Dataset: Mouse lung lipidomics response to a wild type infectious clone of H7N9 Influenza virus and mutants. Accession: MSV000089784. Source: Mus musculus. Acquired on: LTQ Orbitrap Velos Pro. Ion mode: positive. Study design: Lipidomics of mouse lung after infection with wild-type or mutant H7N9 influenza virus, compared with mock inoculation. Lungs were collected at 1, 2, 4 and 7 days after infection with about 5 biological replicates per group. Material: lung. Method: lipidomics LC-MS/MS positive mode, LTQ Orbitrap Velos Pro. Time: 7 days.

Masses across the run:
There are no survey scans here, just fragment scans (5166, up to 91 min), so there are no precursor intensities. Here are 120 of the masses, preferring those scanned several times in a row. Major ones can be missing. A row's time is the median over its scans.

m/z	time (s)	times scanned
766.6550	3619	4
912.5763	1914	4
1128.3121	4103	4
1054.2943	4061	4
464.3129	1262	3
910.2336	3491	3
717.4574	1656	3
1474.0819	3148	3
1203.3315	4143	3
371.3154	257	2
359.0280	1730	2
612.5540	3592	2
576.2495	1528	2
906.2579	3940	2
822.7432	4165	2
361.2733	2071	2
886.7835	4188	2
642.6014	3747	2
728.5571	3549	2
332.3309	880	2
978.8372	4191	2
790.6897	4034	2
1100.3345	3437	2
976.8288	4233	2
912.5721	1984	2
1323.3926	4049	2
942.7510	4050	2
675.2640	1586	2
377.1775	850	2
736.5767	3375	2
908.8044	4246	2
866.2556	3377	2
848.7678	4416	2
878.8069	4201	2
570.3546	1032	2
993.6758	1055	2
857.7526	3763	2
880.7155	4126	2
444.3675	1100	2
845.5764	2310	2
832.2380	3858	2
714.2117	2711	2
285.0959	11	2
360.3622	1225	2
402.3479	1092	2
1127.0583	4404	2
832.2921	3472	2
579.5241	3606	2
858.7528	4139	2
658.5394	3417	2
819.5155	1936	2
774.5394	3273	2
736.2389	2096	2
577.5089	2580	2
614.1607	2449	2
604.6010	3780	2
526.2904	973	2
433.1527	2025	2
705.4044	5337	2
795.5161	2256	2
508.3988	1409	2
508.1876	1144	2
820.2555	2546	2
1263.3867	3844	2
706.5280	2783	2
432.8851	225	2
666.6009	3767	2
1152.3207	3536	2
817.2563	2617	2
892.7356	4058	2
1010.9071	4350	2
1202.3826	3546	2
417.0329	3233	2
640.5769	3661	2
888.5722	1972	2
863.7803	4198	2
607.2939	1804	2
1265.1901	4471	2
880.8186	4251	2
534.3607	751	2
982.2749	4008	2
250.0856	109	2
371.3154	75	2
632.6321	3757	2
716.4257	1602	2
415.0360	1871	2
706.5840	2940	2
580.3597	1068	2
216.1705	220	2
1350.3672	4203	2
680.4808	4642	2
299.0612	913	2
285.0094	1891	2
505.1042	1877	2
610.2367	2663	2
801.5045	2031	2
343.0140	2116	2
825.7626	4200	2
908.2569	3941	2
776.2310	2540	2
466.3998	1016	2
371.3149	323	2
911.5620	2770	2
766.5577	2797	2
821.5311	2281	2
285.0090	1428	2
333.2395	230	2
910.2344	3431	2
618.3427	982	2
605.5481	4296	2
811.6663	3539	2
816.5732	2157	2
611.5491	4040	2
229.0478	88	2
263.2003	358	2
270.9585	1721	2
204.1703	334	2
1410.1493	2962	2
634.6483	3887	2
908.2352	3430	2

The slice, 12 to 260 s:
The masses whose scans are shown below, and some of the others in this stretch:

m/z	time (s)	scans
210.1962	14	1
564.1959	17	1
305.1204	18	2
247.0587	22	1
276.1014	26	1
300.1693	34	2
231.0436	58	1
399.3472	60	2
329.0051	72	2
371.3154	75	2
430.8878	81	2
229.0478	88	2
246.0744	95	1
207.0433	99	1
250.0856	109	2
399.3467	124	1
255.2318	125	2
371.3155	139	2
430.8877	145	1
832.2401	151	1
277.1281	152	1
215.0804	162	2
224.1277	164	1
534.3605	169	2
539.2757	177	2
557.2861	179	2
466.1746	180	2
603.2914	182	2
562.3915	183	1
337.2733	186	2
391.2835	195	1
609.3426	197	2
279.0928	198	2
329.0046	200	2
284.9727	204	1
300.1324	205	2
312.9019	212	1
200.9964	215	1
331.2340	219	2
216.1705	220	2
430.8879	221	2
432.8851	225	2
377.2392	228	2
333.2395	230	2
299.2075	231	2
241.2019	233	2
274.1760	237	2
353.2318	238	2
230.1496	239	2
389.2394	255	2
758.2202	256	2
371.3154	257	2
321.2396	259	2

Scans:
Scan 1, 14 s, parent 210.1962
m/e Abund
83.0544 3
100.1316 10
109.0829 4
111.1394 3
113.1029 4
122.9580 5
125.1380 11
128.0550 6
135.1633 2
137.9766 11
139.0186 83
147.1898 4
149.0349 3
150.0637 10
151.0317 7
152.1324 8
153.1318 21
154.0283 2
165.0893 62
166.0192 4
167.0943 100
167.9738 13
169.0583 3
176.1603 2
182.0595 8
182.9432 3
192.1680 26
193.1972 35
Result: Ion formula C12H24N3+; adduct and structure open. A better scan would help confirm this. Some main peaks are unassigned, so the spectrum may be mixed.

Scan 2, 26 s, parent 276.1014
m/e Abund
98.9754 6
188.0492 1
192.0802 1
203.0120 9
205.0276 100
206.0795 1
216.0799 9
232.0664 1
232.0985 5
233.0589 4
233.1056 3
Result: Best formula C18H13NO2 as [M+H]+; not identified further.
Assigned peaks:
- 216.0799 = C16H10N+ loss of C2H4O2
- 233.0589 = C16H9O2+ loss of C2H5N

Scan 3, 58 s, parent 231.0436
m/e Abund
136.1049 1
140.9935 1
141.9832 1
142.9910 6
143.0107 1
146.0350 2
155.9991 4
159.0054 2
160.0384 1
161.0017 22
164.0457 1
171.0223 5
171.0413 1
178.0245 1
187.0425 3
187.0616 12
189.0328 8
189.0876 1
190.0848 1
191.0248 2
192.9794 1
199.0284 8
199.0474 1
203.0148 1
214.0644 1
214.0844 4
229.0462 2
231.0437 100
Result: Best ion formula, uncertain: C8H11N2O4S+. The call may need more than this one scan.
Assigned peaks:
- 142.9910 = C4H3N2O2S+ loss of C4H8O2
- 155.9991 = C5H4N2O2S+•
- 161.0017 = C4H5N2O3S+ loss of C4H6O
- 171.0223 = C6H7N2O2S+ loss of C2H4O2
- 189.0328 = C6H9N2O3S+ loss of C2H2O
- 231.0437 = precursor

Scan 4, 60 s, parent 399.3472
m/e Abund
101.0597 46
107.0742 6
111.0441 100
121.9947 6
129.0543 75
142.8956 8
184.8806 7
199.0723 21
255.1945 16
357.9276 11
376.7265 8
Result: C24H47O4+; most likely C24H46O4 as [M+H]+. No structure assigned. Likely class: Fatty Acyls.
Candidates for C24H46O4 [M+H]+, with the chance of each:
- bis(7-methyloctyl) hexanedioate, CC(C)CCCCCCOC(=O)CCCCC(=O)OCCCCCCC(C)C: 16%
- 6-octadecoxy-6-oxohexanoic acid, CCCCCCCCCCCCCCCCCCOC(=O)CCCCC(=O)O: 4%
- none of these: 80%
Assigned peaks:
- 101.0597 = C5H9O2+
- 111.0441 = C6H7O2+
- 129.0543 = C6H9O3+
- 255.1945 = C15H27O3+

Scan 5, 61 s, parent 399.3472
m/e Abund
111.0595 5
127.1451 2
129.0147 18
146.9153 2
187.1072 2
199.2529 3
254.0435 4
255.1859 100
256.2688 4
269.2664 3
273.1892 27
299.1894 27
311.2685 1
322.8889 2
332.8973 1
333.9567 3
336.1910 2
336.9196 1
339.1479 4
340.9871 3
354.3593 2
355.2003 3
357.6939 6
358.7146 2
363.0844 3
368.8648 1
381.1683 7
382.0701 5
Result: Ion formula C24H47O4+; adduct and structure open. A better scan would help confirm this. Some main peaks are unassigned, so the spectrum may be mixed.

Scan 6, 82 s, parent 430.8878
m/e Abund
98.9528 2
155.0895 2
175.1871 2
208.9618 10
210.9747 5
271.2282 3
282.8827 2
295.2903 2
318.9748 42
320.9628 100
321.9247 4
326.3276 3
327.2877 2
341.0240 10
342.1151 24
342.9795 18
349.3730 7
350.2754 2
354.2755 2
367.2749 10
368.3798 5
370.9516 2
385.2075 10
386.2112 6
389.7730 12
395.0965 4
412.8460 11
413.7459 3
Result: Reads as inorganic or metal-containing ion. A better scan would help confirm this.

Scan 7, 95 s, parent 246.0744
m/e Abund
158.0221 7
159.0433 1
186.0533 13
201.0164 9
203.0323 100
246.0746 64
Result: Mass differences fit C2H4O2 to 186.0533.

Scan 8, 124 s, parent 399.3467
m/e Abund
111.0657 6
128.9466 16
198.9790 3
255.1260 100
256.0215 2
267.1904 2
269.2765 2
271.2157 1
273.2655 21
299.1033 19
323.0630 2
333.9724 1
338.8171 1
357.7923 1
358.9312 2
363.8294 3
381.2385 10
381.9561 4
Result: Best ion formula, uncertain: C24H47O4+. A better scan would help confirm this. Some main peaks are unassigned, so the spectrum may be mixed.

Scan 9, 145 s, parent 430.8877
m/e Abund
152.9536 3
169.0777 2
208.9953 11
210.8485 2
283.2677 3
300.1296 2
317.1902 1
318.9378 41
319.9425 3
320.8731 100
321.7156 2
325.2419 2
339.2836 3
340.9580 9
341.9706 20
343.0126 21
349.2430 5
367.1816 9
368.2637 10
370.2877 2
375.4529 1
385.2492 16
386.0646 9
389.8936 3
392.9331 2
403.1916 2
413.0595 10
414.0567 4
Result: Reads as inorganic or metal-containing ion. A better scan would help confirm this.

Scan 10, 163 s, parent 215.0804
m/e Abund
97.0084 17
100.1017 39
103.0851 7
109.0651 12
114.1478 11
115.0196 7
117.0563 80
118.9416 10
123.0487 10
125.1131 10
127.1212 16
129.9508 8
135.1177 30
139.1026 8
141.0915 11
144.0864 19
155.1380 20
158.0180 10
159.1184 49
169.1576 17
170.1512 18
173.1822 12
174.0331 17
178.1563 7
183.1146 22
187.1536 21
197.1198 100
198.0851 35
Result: Small ions: 141.0915 C8H13O2+, 109.0651 C7H9O+.

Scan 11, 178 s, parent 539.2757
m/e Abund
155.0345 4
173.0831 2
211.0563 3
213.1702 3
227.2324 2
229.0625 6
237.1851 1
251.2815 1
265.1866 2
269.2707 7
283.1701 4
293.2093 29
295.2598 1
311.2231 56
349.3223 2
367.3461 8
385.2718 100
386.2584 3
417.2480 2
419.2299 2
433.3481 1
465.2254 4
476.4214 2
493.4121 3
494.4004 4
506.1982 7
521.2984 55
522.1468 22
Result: Best ion formula, uncertain: C28H44O8P+.

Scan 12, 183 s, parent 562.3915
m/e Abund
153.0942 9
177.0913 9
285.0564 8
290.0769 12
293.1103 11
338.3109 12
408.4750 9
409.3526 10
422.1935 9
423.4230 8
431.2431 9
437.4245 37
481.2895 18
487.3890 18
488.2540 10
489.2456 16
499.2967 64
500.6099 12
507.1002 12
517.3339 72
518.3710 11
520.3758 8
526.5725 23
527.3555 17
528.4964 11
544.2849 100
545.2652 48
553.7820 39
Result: Mass differences fit H2O + NH3 to 527.3555, C2H7N to 517.3339.

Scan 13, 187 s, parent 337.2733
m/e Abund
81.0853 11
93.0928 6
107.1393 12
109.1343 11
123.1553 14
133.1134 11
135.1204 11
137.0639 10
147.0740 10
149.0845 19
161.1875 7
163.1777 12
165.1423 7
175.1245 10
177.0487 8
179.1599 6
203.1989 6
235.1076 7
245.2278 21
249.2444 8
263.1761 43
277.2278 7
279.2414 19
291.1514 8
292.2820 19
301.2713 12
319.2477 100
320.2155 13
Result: Ion formula C21H37O3+; adduct and structure open. A better scan would help confirm this. Some main peaks are unassigned, so the spectrum may be mixed.

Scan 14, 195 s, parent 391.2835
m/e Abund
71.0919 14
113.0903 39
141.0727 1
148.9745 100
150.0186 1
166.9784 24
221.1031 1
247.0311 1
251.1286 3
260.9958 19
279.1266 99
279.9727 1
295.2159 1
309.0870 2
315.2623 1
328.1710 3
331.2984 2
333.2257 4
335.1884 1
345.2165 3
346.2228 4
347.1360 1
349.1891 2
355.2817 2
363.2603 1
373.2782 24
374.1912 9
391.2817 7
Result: Best ion formula, uncertain: C24H39O4+. Some main peaks are unassigned, so the spectrum may be mixed.

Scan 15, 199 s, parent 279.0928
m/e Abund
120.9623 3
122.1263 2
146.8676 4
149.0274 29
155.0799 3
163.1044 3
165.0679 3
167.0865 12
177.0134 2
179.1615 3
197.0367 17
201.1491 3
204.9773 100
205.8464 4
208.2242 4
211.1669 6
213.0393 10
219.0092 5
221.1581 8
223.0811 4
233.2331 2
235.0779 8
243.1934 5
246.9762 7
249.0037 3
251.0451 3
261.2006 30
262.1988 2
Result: Best ion formula, uncertain: C18H16OP+. The call may need more than this one scan. Some main peaks are unassigned, so the spectrum may be mixed.

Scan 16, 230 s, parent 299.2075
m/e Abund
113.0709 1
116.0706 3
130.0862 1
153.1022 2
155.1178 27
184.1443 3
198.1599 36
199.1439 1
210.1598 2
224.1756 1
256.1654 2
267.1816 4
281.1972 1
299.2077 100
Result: Tentative formulas, best first: C14H27N4O3+ 0.86. The first would be C14H26N4O3 as [M+H]+. If C14H27N4O3+: assigned ions: 267.1816 C13H23N4O2+, 256.1654 C12H22N3O3+, 210.1598 C11H20N3O+, 199.1439 C10H19N2O2+, 198.1599 C10H20N3O+, 184.1443 C9H18N3O+, 155.1178 C8H15N2O+, 153.1022 C8H13N2O+, 130.0862 C6H12NO2+, 116.0706 C5H10NO2+. Mass differences fit CH4O to 267.1816.

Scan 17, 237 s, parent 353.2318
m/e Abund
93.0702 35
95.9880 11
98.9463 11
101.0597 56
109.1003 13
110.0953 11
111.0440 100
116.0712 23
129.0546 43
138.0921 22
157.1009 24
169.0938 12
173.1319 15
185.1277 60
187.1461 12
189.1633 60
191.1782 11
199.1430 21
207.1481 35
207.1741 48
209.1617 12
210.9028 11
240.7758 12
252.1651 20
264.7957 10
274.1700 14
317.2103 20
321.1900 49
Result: Ion formula C20H33O5+; adduct and structure open.
Assigned peaks:
- 93.0702 = C7H9+
- 101.0597 = C5H9O2+
- 109.1003 = C8H13+
- 111.0440 = C6H7O2+
- 129.0546 = C6H9O3+
- 157.1009 = C12H13+
- 173.1319 = C13H17+
- 189.1633 = C14H21+
- 207.1741 = C14H23O+
- 317.2103 = C20H29O3+ loss of 2 H2O

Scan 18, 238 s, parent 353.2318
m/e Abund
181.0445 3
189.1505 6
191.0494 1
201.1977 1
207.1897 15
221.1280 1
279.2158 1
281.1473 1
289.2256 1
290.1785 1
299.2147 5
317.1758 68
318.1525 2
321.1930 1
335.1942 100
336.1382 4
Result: Ion formula C20H33O5+; adduct and structure open. A better scan would help confirm this. Some main peaks are unassigned, so the spectrum may be mixed.

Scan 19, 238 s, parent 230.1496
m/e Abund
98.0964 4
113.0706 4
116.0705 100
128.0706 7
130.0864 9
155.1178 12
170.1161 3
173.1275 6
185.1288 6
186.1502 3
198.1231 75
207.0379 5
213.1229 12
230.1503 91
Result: Ion formula C10H20N3O3+; adduct and structure open.
Assigned peaks:
- 113.0706 = C5H9N2O+
- 116.0705 = C5H10NO2+
- 128.0706 = C6H10NO2+
- 130.0864 = C6H12NO2+
- 155.1178 = C8H15N2O+ loss of C2H5NO2
- 173.1275 = C8H17N2O2+ loss of C2H3NO
- 185.1288 = C9H17N2O2+ loss of CH3NO
- 198.1231 = C9H16N3O2+ loss of CH4O
- 213.1229 = C10H17N2O3+ loss of NH3
- 230.1503 = precursor

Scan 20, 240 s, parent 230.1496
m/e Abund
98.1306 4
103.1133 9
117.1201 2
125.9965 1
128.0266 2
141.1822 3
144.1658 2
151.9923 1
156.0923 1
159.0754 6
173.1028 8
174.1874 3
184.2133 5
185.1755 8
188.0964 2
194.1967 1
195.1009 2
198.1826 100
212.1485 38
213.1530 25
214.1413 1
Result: Ion formula C10H20N3O3+; adduct and structure open. A better scan would help confirm this. Some main peaks are unassigned, so the spectrum may be mixed.

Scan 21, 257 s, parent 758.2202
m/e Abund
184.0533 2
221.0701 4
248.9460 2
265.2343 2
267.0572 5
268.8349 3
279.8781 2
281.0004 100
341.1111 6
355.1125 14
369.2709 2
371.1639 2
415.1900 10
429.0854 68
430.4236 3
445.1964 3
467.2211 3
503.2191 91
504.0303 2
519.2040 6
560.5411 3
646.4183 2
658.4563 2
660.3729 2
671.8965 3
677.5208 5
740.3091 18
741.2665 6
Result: Reads as siloxane background ion. A better scan would help confirm this.

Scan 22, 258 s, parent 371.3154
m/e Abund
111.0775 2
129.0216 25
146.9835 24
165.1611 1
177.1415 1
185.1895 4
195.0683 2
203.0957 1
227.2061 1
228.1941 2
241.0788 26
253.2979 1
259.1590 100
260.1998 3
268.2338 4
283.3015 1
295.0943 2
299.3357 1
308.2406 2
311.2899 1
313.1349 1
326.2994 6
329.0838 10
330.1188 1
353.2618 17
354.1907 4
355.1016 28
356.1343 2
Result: Ion formula C22H43O4+; adduct and structure open. A better scan would help confirm this. Some main peaks are unassigned, so the spectrum may be mixed.

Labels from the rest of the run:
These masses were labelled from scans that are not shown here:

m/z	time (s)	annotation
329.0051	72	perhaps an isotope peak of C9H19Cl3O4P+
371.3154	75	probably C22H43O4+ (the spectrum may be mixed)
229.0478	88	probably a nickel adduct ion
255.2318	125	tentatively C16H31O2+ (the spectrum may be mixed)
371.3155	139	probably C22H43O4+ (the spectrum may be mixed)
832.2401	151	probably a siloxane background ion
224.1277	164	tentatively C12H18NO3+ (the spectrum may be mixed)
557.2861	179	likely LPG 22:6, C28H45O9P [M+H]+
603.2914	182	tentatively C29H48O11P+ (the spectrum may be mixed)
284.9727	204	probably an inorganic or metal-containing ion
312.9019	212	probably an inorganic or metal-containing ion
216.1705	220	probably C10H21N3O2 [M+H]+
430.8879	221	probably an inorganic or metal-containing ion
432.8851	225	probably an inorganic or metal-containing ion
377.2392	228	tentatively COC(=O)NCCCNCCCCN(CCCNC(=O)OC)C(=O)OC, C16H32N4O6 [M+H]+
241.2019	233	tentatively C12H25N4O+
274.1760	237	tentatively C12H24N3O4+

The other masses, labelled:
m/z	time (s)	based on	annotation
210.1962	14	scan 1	probably C12H24N3+ (the spectrum may be mixed)
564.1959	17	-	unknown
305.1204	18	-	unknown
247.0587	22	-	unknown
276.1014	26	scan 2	probably C18H13NO2 [M+H]+
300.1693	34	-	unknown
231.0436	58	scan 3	tentatively C8H11N2O4S+
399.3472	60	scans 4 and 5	probably C24H46O4 [M+H]+
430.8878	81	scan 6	probably an inorganic or metal-containing ion
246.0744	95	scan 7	unknown
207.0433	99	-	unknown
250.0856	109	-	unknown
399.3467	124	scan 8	tentatively C24H47O4+ (the spectrum may be mixed)
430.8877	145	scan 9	probably an inorganic or metal-containing ion
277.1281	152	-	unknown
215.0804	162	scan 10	unknown
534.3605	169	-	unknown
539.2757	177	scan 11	tentatively C28H44O8P+
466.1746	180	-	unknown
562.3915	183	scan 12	unknown
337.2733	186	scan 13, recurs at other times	probably C21H37O3+ (the spectrum may be mixed) (perhaps background, or a peak's tail)
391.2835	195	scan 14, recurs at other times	tentatively C24H39O4+ (the spectrum may be mixed) (perhaps background, or a peak's tail)
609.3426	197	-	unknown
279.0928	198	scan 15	tentatively C18H16OP+ (the spectrum may be mixed)
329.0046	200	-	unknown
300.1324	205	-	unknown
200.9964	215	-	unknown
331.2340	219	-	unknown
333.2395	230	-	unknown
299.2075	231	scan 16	unknown
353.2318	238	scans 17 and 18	C20H33O5+
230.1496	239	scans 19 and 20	C10H20N3O3+
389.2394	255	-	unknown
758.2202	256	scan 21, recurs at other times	probably a siloxane background ion (perhaps background, or a peak's tail)
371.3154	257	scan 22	probably C22H43O4+ (the spectrum may be mixed)
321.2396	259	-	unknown